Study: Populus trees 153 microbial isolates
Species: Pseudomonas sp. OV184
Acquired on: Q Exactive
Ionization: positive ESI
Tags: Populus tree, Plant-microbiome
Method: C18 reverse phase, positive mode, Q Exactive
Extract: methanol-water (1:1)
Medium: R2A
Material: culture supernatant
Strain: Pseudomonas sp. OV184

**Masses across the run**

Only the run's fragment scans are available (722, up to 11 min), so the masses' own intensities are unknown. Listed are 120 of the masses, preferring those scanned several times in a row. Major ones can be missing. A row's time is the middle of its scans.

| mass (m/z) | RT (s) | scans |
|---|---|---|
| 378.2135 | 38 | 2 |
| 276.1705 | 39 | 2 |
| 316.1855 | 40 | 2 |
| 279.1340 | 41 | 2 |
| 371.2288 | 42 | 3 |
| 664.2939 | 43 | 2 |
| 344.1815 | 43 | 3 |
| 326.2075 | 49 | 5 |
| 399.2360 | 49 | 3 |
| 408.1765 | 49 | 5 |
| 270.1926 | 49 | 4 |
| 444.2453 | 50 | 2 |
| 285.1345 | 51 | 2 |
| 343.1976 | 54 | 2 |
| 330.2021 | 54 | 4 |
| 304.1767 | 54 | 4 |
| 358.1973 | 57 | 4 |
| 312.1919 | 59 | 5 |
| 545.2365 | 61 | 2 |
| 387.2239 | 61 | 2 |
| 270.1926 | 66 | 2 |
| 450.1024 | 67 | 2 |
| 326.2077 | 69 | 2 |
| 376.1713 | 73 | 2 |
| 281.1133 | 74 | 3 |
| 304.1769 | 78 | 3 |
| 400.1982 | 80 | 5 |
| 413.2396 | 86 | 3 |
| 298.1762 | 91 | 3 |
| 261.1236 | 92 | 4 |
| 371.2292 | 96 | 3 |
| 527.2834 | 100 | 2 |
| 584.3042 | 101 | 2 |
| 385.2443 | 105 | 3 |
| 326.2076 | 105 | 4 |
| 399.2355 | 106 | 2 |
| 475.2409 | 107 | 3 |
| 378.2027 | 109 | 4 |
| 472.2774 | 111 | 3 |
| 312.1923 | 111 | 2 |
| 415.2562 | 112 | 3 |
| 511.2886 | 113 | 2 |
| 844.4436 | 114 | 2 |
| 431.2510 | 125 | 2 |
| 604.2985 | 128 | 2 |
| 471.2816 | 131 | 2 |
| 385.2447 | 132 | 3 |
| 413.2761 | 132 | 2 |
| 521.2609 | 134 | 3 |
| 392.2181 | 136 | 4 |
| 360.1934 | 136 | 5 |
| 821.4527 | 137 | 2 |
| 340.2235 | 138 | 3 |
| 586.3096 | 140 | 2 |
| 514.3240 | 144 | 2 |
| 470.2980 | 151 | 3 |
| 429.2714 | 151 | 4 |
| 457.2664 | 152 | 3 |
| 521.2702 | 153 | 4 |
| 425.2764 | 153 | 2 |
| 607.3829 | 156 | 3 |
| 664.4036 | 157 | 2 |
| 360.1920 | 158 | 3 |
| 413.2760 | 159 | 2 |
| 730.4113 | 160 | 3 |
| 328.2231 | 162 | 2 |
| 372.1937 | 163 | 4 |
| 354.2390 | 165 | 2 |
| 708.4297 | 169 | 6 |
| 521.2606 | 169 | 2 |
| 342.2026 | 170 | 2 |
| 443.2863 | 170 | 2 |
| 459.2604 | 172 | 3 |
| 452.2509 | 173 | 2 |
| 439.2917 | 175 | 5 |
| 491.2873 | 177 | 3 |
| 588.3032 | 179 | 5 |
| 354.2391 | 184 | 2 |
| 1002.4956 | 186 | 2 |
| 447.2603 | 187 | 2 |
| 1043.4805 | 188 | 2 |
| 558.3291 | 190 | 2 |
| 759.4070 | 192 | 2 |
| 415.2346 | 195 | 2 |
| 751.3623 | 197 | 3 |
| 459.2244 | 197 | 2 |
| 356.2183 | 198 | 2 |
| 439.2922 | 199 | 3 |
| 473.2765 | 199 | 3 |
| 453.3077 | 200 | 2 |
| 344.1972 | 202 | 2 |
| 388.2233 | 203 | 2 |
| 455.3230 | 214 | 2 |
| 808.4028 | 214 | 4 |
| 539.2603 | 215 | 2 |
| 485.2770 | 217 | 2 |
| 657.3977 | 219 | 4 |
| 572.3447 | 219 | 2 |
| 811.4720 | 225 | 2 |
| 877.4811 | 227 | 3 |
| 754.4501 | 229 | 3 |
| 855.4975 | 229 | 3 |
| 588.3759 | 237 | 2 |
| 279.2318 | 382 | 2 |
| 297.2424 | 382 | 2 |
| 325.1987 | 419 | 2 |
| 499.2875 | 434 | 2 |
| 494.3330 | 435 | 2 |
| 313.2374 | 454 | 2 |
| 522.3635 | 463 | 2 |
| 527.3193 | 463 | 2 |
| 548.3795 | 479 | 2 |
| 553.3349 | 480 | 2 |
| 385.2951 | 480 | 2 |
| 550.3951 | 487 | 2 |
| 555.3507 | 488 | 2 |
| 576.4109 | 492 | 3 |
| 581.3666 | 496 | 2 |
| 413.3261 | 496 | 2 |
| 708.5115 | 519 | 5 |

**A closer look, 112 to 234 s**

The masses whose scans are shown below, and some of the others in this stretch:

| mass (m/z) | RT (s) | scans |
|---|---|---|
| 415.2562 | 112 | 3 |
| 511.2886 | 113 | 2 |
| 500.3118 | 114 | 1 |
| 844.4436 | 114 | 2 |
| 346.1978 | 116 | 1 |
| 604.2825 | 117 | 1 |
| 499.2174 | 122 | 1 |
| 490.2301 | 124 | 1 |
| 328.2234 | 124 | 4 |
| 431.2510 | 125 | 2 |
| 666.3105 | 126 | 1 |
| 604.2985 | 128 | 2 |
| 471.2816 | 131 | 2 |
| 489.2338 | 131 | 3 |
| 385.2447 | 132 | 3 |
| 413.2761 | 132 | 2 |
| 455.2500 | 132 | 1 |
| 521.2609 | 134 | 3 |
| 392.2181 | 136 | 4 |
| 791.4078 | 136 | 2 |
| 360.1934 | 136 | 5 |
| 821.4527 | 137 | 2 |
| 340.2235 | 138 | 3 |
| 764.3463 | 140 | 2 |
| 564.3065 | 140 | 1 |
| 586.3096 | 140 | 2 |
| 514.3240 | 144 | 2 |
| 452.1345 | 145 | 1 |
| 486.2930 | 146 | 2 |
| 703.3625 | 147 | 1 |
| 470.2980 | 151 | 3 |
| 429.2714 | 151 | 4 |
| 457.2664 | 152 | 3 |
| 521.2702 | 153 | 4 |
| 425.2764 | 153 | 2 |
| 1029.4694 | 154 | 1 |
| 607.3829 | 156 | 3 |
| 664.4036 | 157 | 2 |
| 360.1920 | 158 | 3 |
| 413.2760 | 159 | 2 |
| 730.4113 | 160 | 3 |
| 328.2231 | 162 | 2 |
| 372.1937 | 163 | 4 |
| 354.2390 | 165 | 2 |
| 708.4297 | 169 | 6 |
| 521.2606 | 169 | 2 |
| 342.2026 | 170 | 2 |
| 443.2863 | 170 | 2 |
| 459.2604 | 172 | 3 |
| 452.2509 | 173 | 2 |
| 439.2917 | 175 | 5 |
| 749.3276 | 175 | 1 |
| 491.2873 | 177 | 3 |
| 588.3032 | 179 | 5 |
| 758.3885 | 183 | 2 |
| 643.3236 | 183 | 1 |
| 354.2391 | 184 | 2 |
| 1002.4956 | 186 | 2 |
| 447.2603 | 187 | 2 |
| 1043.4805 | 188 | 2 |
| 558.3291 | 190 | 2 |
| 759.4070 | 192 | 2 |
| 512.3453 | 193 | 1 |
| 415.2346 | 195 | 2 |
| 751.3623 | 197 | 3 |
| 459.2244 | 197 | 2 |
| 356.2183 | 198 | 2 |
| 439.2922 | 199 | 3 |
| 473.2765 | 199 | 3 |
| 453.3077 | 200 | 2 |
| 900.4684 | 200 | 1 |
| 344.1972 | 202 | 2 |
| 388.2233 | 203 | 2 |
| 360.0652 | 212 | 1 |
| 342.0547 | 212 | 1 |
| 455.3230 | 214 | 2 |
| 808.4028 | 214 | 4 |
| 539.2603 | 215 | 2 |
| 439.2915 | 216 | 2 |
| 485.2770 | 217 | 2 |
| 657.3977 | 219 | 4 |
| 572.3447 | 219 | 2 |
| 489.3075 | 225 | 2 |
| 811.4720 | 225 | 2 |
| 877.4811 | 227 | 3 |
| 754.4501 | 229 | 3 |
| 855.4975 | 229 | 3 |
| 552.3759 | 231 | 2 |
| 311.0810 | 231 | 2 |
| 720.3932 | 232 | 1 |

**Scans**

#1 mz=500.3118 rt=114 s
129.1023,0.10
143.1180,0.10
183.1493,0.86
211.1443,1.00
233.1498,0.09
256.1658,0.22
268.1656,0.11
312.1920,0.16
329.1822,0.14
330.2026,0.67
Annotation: By mass alone: 143.1180 C7H15N2O+. Tentative formulas, best first: C28H42N3O5+, score 0.31.

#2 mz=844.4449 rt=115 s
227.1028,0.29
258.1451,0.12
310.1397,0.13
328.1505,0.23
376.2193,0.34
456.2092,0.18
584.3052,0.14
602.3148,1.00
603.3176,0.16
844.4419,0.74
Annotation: Best ion formula, uncertain: C36H62N9O14+.
Assigned peaks: 227.1028 = C10H15N2O4+ | 258.1451 = C11H20N3O4+ | 310.1397 = C14H20N3O5+ | 328.1505 = C14H22N3O6+ | 844.4419 = C36H62N9O14+ precursor

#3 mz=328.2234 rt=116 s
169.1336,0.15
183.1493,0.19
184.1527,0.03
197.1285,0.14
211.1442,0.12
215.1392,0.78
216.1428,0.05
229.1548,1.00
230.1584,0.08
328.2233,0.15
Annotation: [M+H]+ of C16H29N3O4; a weak lead is Diprotin B, CC(C)CC(NC(=O)C1CCCN1C(=O)C(N)C(C)C)C(=O)O or something close to it. Class: Carboxylic acids and derivatives.
Assigned peaks: 169.1336 = C9H17N2O+ | 183.1493 = C10H19N2O+ | 197.1285 = C10H17N2O2+ | 211.1442 = C11H19N2O2+ | 215.1392 = C10H19N2O3+ | 229.1548 = C11H21N2O3+ | 328.2233 = C16H30N3O4+ precursor
Candidates for C16H29N3O4 [M+H]+, with the chance of each: Diprotin B, CC(C)CC(NC(=O)C1CCCN1C(=O)C(N)C(C)C)C(=O)O 0.39 | CCC(C)C(NC(=O)C1CCCN1C(=O)C(N)C(C)C)C(=O)O 0.31 | not listed 0.30

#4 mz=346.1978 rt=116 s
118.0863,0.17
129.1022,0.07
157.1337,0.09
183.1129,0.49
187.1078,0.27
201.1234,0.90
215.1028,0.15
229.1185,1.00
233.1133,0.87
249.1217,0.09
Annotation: C15H28N3O6+; most likely C15H27N3O6 as [M+H]+. No structure assigned.
Assigned peaks: 118.0863 = C5H12NO2+ | 157.1337 = C8H17N2O+ | 183.1129 = C9H15N2O2+ | 187.1078 = C8H15N2O3+ | 201.1234 = C9H17N2O3+ | 215.1028 = C9H15N2O4+ | 229.1185 = C10H17N2O4+ | 233.1133 = C9H17N2O5+

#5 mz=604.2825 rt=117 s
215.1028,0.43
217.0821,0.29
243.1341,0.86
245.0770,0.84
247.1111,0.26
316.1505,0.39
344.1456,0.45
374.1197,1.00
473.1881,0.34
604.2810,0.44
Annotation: C25H42N5O12+; most likely C25H41N5O12 as [M+H]+. No structure assigned. Class: Carboxylic acids and derivatives.
Assigned peaks: 215.1028 = C9H15N2O4+ | 217.0821 = C8H13N2O5+ | 243.1341 = C11H19N2O4+ | 245.0770 = C9H13N2O6+ | 247.1111 = C18H15O+ | 316.1505 = C13H22N3O6+ | 344.1456 = C14H22N3O7+ | 374.1197 = C14H20N3O9+ | 473.1881 = C19H29N4O10+ | 604.2810 = C25H42N5O12+ precursor

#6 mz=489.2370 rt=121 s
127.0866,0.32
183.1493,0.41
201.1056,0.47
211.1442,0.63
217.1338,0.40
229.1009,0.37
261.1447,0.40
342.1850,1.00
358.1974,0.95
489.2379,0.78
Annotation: Best ion formula, uncertain: C21H37N4O7S+.
Assigned peaks: 127.0866 = C6H11N2O+ | 183.1493 = C10H19N2O+ | 201.1056 = C9H17N2OS+ | 211.1442 = C11H19N2O2+ | 217.1338 = C13H17N2O+ | 261.1447 = C11H21N2O5+ | 342.1850 = C16H28N3O3S+ | 358.1974 = C16H28N3O6+ | 489.2379 = C21H37N4O7S+ precursor

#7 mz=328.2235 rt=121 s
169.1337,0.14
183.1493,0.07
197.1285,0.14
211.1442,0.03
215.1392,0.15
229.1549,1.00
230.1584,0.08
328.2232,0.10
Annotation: [M+H]+ of C16H29N3O4; a weak lead is Diprotin B, CC(C)CC(NC(=O)C1CCCN1C(=O)C(N)C(C)C)C(=O)O or something close to it. Class: Carboxylic acids and derivatives.
Assigned peaks: 169.1337 = C9H17N2O+ | 183.1493 = C10H19N2O+ | 197.1285 = C10H17N2O2+ | 215.1392 = C10H19N2O3+ | 229.1549 = C11H21N2O3+ | 328.2232 = C16H30N3O4+ precursor
Candidates for C16H29N3O4 [M+H]+, with the chance of each: Diprotin B, CC(C)CC(NC(=O)C1CCCN1C(=O)C(N)C(C)C)C(=O)O 0.40 | CCC(C)C(NC(=O)C1CCCN1C(=O)C(N)C(C)C)C(=O)O 0.31 | not listed 0.29

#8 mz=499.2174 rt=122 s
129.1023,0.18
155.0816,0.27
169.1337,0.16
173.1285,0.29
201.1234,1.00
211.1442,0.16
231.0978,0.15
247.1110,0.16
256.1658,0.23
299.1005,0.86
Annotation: By mass alone: 173.1285 C8H17N2O2+, 169.1337 C9H17N2O+, 155.0816 C7H11N2O2+.

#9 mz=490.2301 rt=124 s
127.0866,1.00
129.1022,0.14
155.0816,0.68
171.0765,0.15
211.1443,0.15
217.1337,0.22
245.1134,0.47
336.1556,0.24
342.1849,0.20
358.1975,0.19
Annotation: C23H32N5O7+; most likely C23H31N5O7 as [M+H]+. No structure assigned. This scan alone may not settle the call.
Assigned peaks: 127.0866 = C6H11N2O+ | 155.0816 = C7H11N2O2+ | 171.0765 = C7H11N2O3+ | 211.1443 = C11H19N2O2+ | 217.1337 = C13H17N2O+ | 245.1134 = C10H17N2O5+ | 336.1556 = C16H22N3O5+ | 342.1849 = C22H22N4+• | 358.1975 = C16H28N3O6+

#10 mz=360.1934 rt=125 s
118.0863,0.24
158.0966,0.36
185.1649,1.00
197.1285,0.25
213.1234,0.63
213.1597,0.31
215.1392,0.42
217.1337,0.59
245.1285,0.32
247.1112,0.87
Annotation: Best ion formula, uncertain: C19H26N3O4+. This scan alone may not settle the call.
Assigned peaks: 118.0863 = C5H12NO2+ | 158.0966 = C11H12N+ | 185.1649 = C10H21N2O+ | 197.1285 = C10H17N2O2+ | 213.1234 = C10H17N2O3+ | 213.1597 = C11H21N2O2+ | 215.1392 = C10H19N2O3+ | 217.1337 = C13H17N2O+ | 245.1285 = C14H17N2O2+ | 247.1112 = C18H15O+
Candidates for C19H25N3O4 [M+H]+, with the chance of each: Pro-Phe-Pro, O=C(NC(Cc1ccccc1)C(=O)N1CCCC1C(=O)O)C1CCCN1 0.15 | Phe-Pro-Pro, NC(Cc1ccccc1)C(=O)N1CCCC1C(=O)N1CCCC1C(=O)O 0.12 | not listed 0.73

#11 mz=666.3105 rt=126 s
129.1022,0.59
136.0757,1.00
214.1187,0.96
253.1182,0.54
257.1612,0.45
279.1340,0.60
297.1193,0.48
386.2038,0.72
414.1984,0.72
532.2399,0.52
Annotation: Best ion formula, uncertain: C29H44N7O11+. This ion alone may not settle the call.
Assigned peaks: 136.0757 = C8H10NO+ | 214.1187 = C9H16N3O3+ | 253.1182 = C12H17N2O4+ | 257.1612 = C11H21N4O3+ | 279.1340 = C14H19N2O4+ | 532.2399 = C25H34N5O8+

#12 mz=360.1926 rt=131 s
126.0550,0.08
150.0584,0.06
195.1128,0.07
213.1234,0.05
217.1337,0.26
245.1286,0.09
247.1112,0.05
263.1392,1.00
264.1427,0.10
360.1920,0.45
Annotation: [M+H]+ of C19H25N3O4; a weak lead is Pro-Pro-Phe, O=C(O)C(Cc1ccccc1)NC(=O)C1CCCN1C(=O)C1CCCN1 or something close to it. Class: Polypeptides.
Assigned peaks: 126.0550 = C6H8NO2+ | 195.1128 = C10H15N2O2+ | 213.1234 = C10H17N2O3+ | 217.1337 = C13H17N2O+ | 245.1286 = C14H17N2O2+ | 247.1112 = C18H15O+ | 263.1392 = C14H19N2O3+ | 360.1920 = C19H26N3O4+ precursor

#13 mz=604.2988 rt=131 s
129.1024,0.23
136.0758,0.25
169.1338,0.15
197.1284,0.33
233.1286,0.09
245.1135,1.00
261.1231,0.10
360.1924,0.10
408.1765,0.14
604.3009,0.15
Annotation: C29H42N5O9+; most likely C29H41N5O9 as [M+H]+. No structure assigned.
Assigned peaks: 136.0758 = C8H10NO+ | 169.1338 = C9H17N2O+ | 197.1284 = C10H17N2O2+ | 233.1286 = C13H17N2O2+ | 245.1135 = C10H17N2O5+ | 261.1231 = C14H17N2O3+ | 360.1924 = C19H26N3O4+ | 408.1765 = C19H26N3O7+ | 604.3009 = C29H42N5O9+ precursor

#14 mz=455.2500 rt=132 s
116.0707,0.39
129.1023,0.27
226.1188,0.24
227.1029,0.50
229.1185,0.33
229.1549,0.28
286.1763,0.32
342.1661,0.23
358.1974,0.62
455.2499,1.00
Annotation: C21H35N4O7+; most likely C21H34N4O7 as [M+H]+. No structure assigned. This scan alone may not settle the call.
Assigned peaks: 116.0707 = C5H10NO2+ | 226.1188 = C10H16N3O3+ | 227.1029 = C10H15N2O4+ | 229.1185 = C10H17N2O4+ | 229.1549 = C11H21N2O3+ | 286.1763 = C13H24N3O4+ | 342.1661 = C15H24N3O6+ | 358.1974 = C16H28N3O6+ | 455.2499 = C21H35N4O7+ precursor

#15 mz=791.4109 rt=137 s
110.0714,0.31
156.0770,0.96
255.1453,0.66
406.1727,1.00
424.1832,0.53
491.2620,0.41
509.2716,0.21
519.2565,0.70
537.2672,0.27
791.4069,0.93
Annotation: By mass alone: 156.0770 C6H10N3O2+, 110.0714 C5H8N3+. Often a marker: 110.0714 (histidine immonium); isomers are possible.

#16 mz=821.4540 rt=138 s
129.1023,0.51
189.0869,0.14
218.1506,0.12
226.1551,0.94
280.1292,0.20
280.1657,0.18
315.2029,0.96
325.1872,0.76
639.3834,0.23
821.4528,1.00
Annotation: C37H61N10O11+; most likely C37H60N10O11 as [M+H]+. No structure assigned.
Assigned peaks: 189.0869 = C7H13N2O4+ | 218.1506 = C9H20N3O3+ | 226.1551 = C11H20N3O2+ | 280.1292 = C13H18N3O4+ | 280.1657 = C14H22N3O3+ | 315.2029 = C14H27N4O4+ | 821.4528 = C37H61N10O11+ precursor

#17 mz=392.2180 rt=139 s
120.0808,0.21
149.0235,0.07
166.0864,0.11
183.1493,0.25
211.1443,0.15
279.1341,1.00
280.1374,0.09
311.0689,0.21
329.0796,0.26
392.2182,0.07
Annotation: [M+H]+ of C20H29N3O5; a weak lead is Ile-Pro-Tyr, CCC(C)C(N)C(=O)N1CCCC1C(=O)NC(Cc1ccc(O)cc1)C(=O)O or something close to it.
Assigned peaks: 120.0808 = C8H10N+ | 149.0235 = C8H5O3+ | 166.0864 = C9H12NO2+ | 183.1493 = C10H19N2O+ | 211.1443 = C11H19N2O2+ | 279.1341 = C14H19N2O4+ | 392.2182 = C20H30N3O5+ precursor

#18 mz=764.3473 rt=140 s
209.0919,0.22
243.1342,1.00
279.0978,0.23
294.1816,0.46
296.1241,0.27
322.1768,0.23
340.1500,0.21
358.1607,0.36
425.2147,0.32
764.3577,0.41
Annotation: Unknown.

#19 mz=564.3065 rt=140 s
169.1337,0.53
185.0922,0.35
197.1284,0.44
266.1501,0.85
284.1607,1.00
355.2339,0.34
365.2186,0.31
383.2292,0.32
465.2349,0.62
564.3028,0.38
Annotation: By mass alone: 169.1337 C9H17N2O+.

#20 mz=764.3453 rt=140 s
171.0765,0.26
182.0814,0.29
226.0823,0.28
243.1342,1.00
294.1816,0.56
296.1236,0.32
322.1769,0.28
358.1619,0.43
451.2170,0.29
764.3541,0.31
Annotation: By mass alone: 171.0765 C7H11N2O3+.

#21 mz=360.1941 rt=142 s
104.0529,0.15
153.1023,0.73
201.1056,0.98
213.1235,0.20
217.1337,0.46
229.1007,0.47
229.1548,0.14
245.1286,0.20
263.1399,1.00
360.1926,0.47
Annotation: C16H30N3O4S+; most likely C16H29N3O4S as [M+H]+. No structure assigned.
Assigned peaks: 104.0529 = C4H10NS+ | 153.1023 = C8H13N2O+ | 201.1056 = C9H17N2OS+ | 213.1235 = C10H17N2O3+ | 217.1337 = C13H17N2O+ | 229.1007 = C10H17N2O2S+ | 229.1548 = C11H21N2O3+ | 245.1286 = C14H17N2O2+ | 263.1399 = C14H19N2O3+ | 360.1926 = C16H30N3O4S+ precursor

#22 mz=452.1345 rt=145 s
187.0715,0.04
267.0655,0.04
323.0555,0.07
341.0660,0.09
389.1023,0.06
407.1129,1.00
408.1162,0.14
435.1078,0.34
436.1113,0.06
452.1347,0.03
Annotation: Neutral losses: NH3 to 435.1078, CH3NO to 407.1129. Tentative formulas, best first: C16H26N3O10S+, score 0.53. If right, neutral C16H25N3O10S, [M+H]+. Assuming C16H26N3O10S+: peaks explained: 435.1078 C16H23N2O10S+, 407.1129 C15H23N2O9S+, 389.1023 C15H21N2O8S+, 341.0660 C10H17N2O9S+, 323.0555 C10H15N2O8S+, 187.0715 C7H11N2O4+.

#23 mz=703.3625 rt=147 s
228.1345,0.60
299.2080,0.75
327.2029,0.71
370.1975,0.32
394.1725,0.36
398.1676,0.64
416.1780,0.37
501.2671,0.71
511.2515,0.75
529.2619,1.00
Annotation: Best ion formula, uncertain: C29H51N8O12+.
Assigned peaks: 228.1345 = C10H18N3O3+ | 299.2080 = C14H27N4O3+ | 529.2619 = C22H37N6O9+

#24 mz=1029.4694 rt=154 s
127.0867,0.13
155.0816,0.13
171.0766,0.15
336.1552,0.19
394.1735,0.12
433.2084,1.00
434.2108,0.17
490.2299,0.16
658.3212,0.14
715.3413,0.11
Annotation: C42H74N10NaO14S2+; most likely C21H37N5O7S as [2M+Na]+. No structure assigned. This ion alone may not settle the call.
Assigned peaks: 127.0867 = C6H11N2O+ | 155.0816 = C7H11N2O2+ | 171.0766 = C7H11N2O3+

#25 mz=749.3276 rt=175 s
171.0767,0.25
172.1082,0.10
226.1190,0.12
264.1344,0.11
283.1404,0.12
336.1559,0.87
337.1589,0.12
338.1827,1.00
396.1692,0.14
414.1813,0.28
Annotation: By mass alone: 172.1082 C7H14N3O2+, 171.0767 C7H11N2O3+.

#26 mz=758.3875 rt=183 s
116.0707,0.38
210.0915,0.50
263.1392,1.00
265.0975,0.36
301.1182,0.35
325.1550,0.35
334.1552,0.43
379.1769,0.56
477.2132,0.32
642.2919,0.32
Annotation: By mass alone: 116.0707 C5H10NO2+. Tentative formulas, best first: C39H56N3O12+, score 0.10.

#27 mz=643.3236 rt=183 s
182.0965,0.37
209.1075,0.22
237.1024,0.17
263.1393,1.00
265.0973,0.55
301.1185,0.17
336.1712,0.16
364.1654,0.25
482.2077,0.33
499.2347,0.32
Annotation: Not annotated.

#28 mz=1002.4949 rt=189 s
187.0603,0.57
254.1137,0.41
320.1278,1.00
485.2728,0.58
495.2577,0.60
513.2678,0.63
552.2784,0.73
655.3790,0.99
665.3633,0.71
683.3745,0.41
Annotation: Best ion formula, uncertain: C42H72N11O15S+.

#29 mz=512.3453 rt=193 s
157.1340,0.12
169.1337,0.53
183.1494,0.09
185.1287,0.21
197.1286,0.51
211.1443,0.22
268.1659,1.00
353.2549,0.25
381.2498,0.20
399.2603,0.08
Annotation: C25H46N5O6+; most likely C25H45N5O6 as [M+H]+. No structure assigned.
Assigned peaks: 157.1340 = C8H17N2O+ | 169.1337 = C9H17N2O+ | 183.1494 = C10H19N2O+ | 185.1287 = C9H17N2O2+ | 197.1286 = C10H17N2O2+ | 211.1443 = C11H19N2O2+ | 268.1659 = C13H22N3O3+ | 353.2549 = C18H33N4O3+ | 381.2498 = C19H33N4O4+ | 399.2603 = C19H35N4O5+

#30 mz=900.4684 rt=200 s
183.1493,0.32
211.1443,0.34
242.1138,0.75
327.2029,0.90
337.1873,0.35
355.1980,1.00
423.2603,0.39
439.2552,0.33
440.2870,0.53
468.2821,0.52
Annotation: No annotation.

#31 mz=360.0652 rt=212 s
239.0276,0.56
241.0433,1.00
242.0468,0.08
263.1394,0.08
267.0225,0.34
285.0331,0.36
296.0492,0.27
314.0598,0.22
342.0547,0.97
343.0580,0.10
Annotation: [M+H]+ of C16H13N3O5S, probably Indolokine A8, O=C(O)CNC(=O)C1=NC(C(=O)O)=C(c2c[nH]c3ccccc23)SC1. Class: Carboxylic acids and derivatives.
Assigned peaks: 239.0276 = C13H7N2OS+ | 241.0433 = C13H9N2OS+ | 285.0331 = C14H9N2O3S+ (piece *C(=O)C1=NC(C(=O)O)=C(c2c[nH]c3ccccc23)SC1) | 296.0492 = C15H10N3O2S+ | 314.0598 = C15H12N3O3S+ | 342.0547 = C16H12N3O4S+
Candidates for C16H13N3O5S [M+H]+, with the chance of each: Indolokine A8, O=C(O)CNC(=O)C1=NC(C(=O)O)=C(c2c[nH]c3ccccc23)SC1 0.74 | not listed 0.26

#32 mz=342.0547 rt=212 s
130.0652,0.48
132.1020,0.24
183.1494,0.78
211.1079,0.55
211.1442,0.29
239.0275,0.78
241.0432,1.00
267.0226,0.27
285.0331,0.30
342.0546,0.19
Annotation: Comes out with scan 31, and the two masses fit one molecule, C16H13N3O5S, as [M+H]+ there and [M+H-H2O]+ here. So this ion is probably C16H12N3O4S+.
Assigned peaks: 130.0652 = C9H8N+ | 239.0275 = C13H7N2OS+ | 241.0432 = C13H9N2OS+ | 285.0331 = C14H9N2O3S+ | 342.0546 = C16H12N3O4S+ precursor
Candidates for C16H13N3O5S [M+H-H2O]+, with the chance of each: Indolokine A8, O=C(O)CNC(=O)C1=NC(C(=O)O)=C(c2c[nH]c3ccccc23)SC1 0.14 | not listed 0.86

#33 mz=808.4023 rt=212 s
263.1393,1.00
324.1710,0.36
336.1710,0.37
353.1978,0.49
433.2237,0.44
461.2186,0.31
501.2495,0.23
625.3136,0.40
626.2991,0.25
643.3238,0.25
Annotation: C44H54N7O8+; most likely C44H53N7O8 as [M+H]+. No structure assigned.
Assigned peaks: 263.1393 = C14H19N2O3+ | 324.1710 = C19H22N3O2+ | 336.1710 = C20H22N3O2+ | 353.1978 = C20H25N4O2+ | 625.3136 = C35H41N6O5+ | 626.2991 = C35H40N5O6+ | 643.3238 = C35H43N6O6+

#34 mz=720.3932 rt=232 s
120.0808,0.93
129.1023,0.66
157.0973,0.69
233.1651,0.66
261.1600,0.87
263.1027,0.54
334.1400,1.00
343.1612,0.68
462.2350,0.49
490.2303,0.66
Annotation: By mass alone: 157.0973 C7H13N2O2+, 120.0808 C8H10N+. Often a marker: 120.0808 (phenylalanine immonium); isomers are possible.

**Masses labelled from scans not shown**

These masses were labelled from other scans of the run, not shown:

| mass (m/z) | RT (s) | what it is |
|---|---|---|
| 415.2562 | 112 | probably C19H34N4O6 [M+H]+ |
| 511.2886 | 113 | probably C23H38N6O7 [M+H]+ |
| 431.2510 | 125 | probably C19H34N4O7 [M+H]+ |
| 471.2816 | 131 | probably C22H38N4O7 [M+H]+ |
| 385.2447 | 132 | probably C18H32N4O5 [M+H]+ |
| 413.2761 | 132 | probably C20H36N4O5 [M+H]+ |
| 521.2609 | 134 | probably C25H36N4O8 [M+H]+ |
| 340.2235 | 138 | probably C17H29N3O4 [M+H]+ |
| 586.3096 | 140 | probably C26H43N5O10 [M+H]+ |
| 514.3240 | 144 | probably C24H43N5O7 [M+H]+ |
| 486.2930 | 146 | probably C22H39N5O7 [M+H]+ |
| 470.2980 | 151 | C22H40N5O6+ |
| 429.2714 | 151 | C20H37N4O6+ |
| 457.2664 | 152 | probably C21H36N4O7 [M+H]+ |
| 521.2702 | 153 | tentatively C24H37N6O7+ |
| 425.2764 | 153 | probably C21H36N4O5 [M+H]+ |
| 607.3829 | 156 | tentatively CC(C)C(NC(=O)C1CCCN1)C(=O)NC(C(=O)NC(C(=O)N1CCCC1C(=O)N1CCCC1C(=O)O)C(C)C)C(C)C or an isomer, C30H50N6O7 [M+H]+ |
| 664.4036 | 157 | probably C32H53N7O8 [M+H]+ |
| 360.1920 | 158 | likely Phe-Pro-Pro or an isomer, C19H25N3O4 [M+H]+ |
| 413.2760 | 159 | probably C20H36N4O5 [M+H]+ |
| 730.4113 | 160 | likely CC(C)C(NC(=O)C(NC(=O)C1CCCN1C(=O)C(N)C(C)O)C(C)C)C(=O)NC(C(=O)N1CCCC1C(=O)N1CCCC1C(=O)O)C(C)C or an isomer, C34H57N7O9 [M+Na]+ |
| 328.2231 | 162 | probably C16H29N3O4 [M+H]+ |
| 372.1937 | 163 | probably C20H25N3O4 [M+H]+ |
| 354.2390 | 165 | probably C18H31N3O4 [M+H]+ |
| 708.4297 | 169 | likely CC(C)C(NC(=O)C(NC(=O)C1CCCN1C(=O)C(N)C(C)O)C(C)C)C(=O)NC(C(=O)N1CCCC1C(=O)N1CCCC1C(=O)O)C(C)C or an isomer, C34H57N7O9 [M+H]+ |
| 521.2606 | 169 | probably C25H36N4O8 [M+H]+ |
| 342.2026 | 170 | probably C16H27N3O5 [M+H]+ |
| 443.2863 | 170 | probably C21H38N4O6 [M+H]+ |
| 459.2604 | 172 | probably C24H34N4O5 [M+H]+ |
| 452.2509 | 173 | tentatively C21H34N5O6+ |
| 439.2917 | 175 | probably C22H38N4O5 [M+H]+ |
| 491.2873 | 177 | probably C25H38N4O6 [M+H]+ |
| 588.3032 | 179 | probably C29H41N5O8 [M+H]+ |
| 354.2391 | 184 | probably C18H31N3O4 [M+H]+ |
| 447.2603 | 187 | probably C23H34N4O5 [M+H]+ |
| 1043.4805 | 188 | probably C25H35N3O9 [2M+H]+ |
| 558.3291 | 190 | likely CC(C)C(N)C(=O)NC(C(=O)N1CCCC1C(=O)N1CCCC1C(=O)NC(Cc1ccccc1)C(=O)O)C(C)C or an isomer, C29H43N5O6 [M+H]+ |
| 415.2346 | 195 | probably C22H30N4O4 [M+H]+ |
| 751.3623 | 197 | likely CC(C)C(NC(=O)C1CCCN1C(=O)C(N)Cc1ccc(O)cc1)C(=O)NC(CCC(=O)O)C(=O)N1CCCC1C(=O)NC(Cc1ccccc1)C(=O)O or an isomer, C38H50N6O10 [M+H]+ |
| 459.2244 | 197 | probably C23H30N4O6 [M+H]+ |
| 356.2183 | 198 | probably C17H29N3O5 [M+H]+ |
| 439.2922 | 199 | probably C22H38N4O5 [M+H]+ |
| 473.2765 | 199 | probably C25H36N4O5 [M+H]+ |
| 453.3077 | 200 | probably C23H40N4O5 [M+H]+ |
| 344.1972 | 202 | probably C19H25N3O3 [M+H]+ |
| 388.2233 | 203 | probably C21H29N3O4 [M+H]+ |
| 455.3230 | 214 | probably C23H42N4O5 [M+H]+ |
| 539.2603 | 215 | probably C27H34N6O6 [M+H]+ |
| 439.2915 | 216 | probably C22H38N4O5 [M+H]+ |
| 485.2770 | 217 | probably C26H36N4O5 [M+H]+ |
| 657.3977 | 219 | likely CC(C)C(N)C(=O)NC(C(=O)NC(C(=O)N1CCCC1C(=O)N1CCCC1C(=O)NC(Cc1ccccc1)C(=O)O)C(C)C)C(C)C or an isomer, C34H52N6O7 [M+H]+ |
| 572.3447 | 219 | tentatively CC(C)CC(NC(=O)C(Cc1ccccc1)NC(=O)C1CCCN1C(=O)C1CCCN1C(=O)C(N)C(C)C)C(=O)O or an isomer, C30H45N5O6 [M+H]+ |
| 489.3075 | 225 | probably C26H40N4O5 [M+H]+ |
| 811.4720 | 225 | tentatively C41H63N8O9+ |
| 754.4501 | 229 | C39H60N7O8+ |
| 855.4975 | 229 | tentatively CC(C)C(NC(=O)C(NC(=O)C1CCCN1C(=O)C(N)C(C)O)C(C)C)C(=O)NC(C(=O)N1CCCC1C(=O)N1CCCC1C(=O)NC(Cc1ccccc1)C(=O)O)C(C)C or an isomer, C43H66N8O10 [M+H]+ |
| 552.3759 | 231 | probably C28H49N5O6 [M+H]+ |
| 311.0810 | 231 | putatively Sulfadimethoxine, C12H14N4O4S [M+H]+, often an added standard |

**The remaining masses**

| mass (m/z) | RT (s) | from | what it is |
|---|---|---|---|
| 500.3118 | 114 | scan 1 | not assigned |
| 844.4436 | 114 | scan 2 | tentatively C36H62N9O14+ |
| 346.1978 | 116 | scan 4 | probably C15H27N3O6 [M+H]+ |
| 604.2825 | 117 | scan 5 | probably C25H41N5O12 [M+H]+ |
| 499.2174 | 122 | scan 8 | not assigned |
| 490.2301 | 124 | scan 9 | probably C23H31N5O7 [M+H]+ |
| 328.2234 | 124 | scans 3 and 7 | tentatively Diprotin B or an isomer, C16H29N3O4 [M+H]+ |
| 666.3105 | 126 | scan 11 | tentatively C29H44N7O11+ |
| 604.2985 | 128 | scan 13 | probably C29H41N5O9 [M+H]+ |
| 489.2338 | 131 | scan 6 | tentatively C21H37N4O7S+ |
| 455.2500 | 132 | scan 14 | probably C21H34N4O7 [M+H]+ |
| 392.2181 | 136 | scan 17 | tentatively Ile-Pro-Tyr or an isomer, C20H29N3O5 [M+H]+ |
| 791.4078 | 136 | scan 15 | not assigned |
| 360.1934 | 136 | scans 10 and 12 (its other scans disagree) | tentatively Pro-Pro-Phe or an isomer, C19H25N3O4 [M+H]+ |
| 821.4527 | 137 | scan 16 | probably C37H60N10O11 [M+H]+ |
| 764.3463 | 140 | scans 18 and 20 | not assigned |
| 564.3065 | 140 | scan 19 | not assigned |
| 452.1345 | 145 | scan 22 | not assigned |
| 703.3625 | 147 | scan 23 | tentatively C29H51N8O12+ |
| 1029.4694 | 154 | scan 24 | probably C21H37N5O7S [2M+Na]+ |
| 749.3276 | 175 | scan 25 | not assigned |
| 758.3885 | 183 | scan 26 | not assigned |
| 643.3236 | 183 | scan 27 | not assigned |
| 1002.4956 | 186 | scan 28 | tentatively C42H72N11O15S+ |
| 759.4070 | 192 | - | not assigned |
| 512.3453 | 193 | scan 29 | probably C25H45N5O6 [M+H]+ |
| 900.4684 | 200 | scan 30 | not assigned |
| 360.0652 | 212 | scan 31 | likely Indolokine A8, C16H13N3O5S [M+H]+ |
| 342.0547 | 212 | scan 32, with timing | probably [M+H-H2O]+ of the molecule that gives 360.0652 (likely Indolokine A8) |
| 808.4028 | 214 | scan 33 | probably C44H53N7O8 [M+H]+ |
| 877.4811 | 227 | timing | probably [M+Na]+ of the molecule that gives 855.4975 (C43H66N8O10) |
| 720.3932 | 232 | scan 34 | not assigned |

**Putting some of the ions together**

- At 212 s, 2 masses probably come from one molecule, likely Indolokine A8 (C16H13N3O5S): 360.0652 [M+H]+ and 342.0547 [M+H-H2O]+.
- At 229 s, 2 masses probably come from one molecule, tentatively CC(C)C(NC(=O)C(NC(=O)C1CCCN1C(=O)C(N)C(C)O)C(C)C)C(=O)NC(C(=O)N1CCCC1C(=O)N1CCCC1C(=O)NC(Cc1ccccc1)C(=O)O)C(C)C or an isomer (C43H66N8O10): 855.4975 [M+H]+ and 877.4811 [M+Na]+.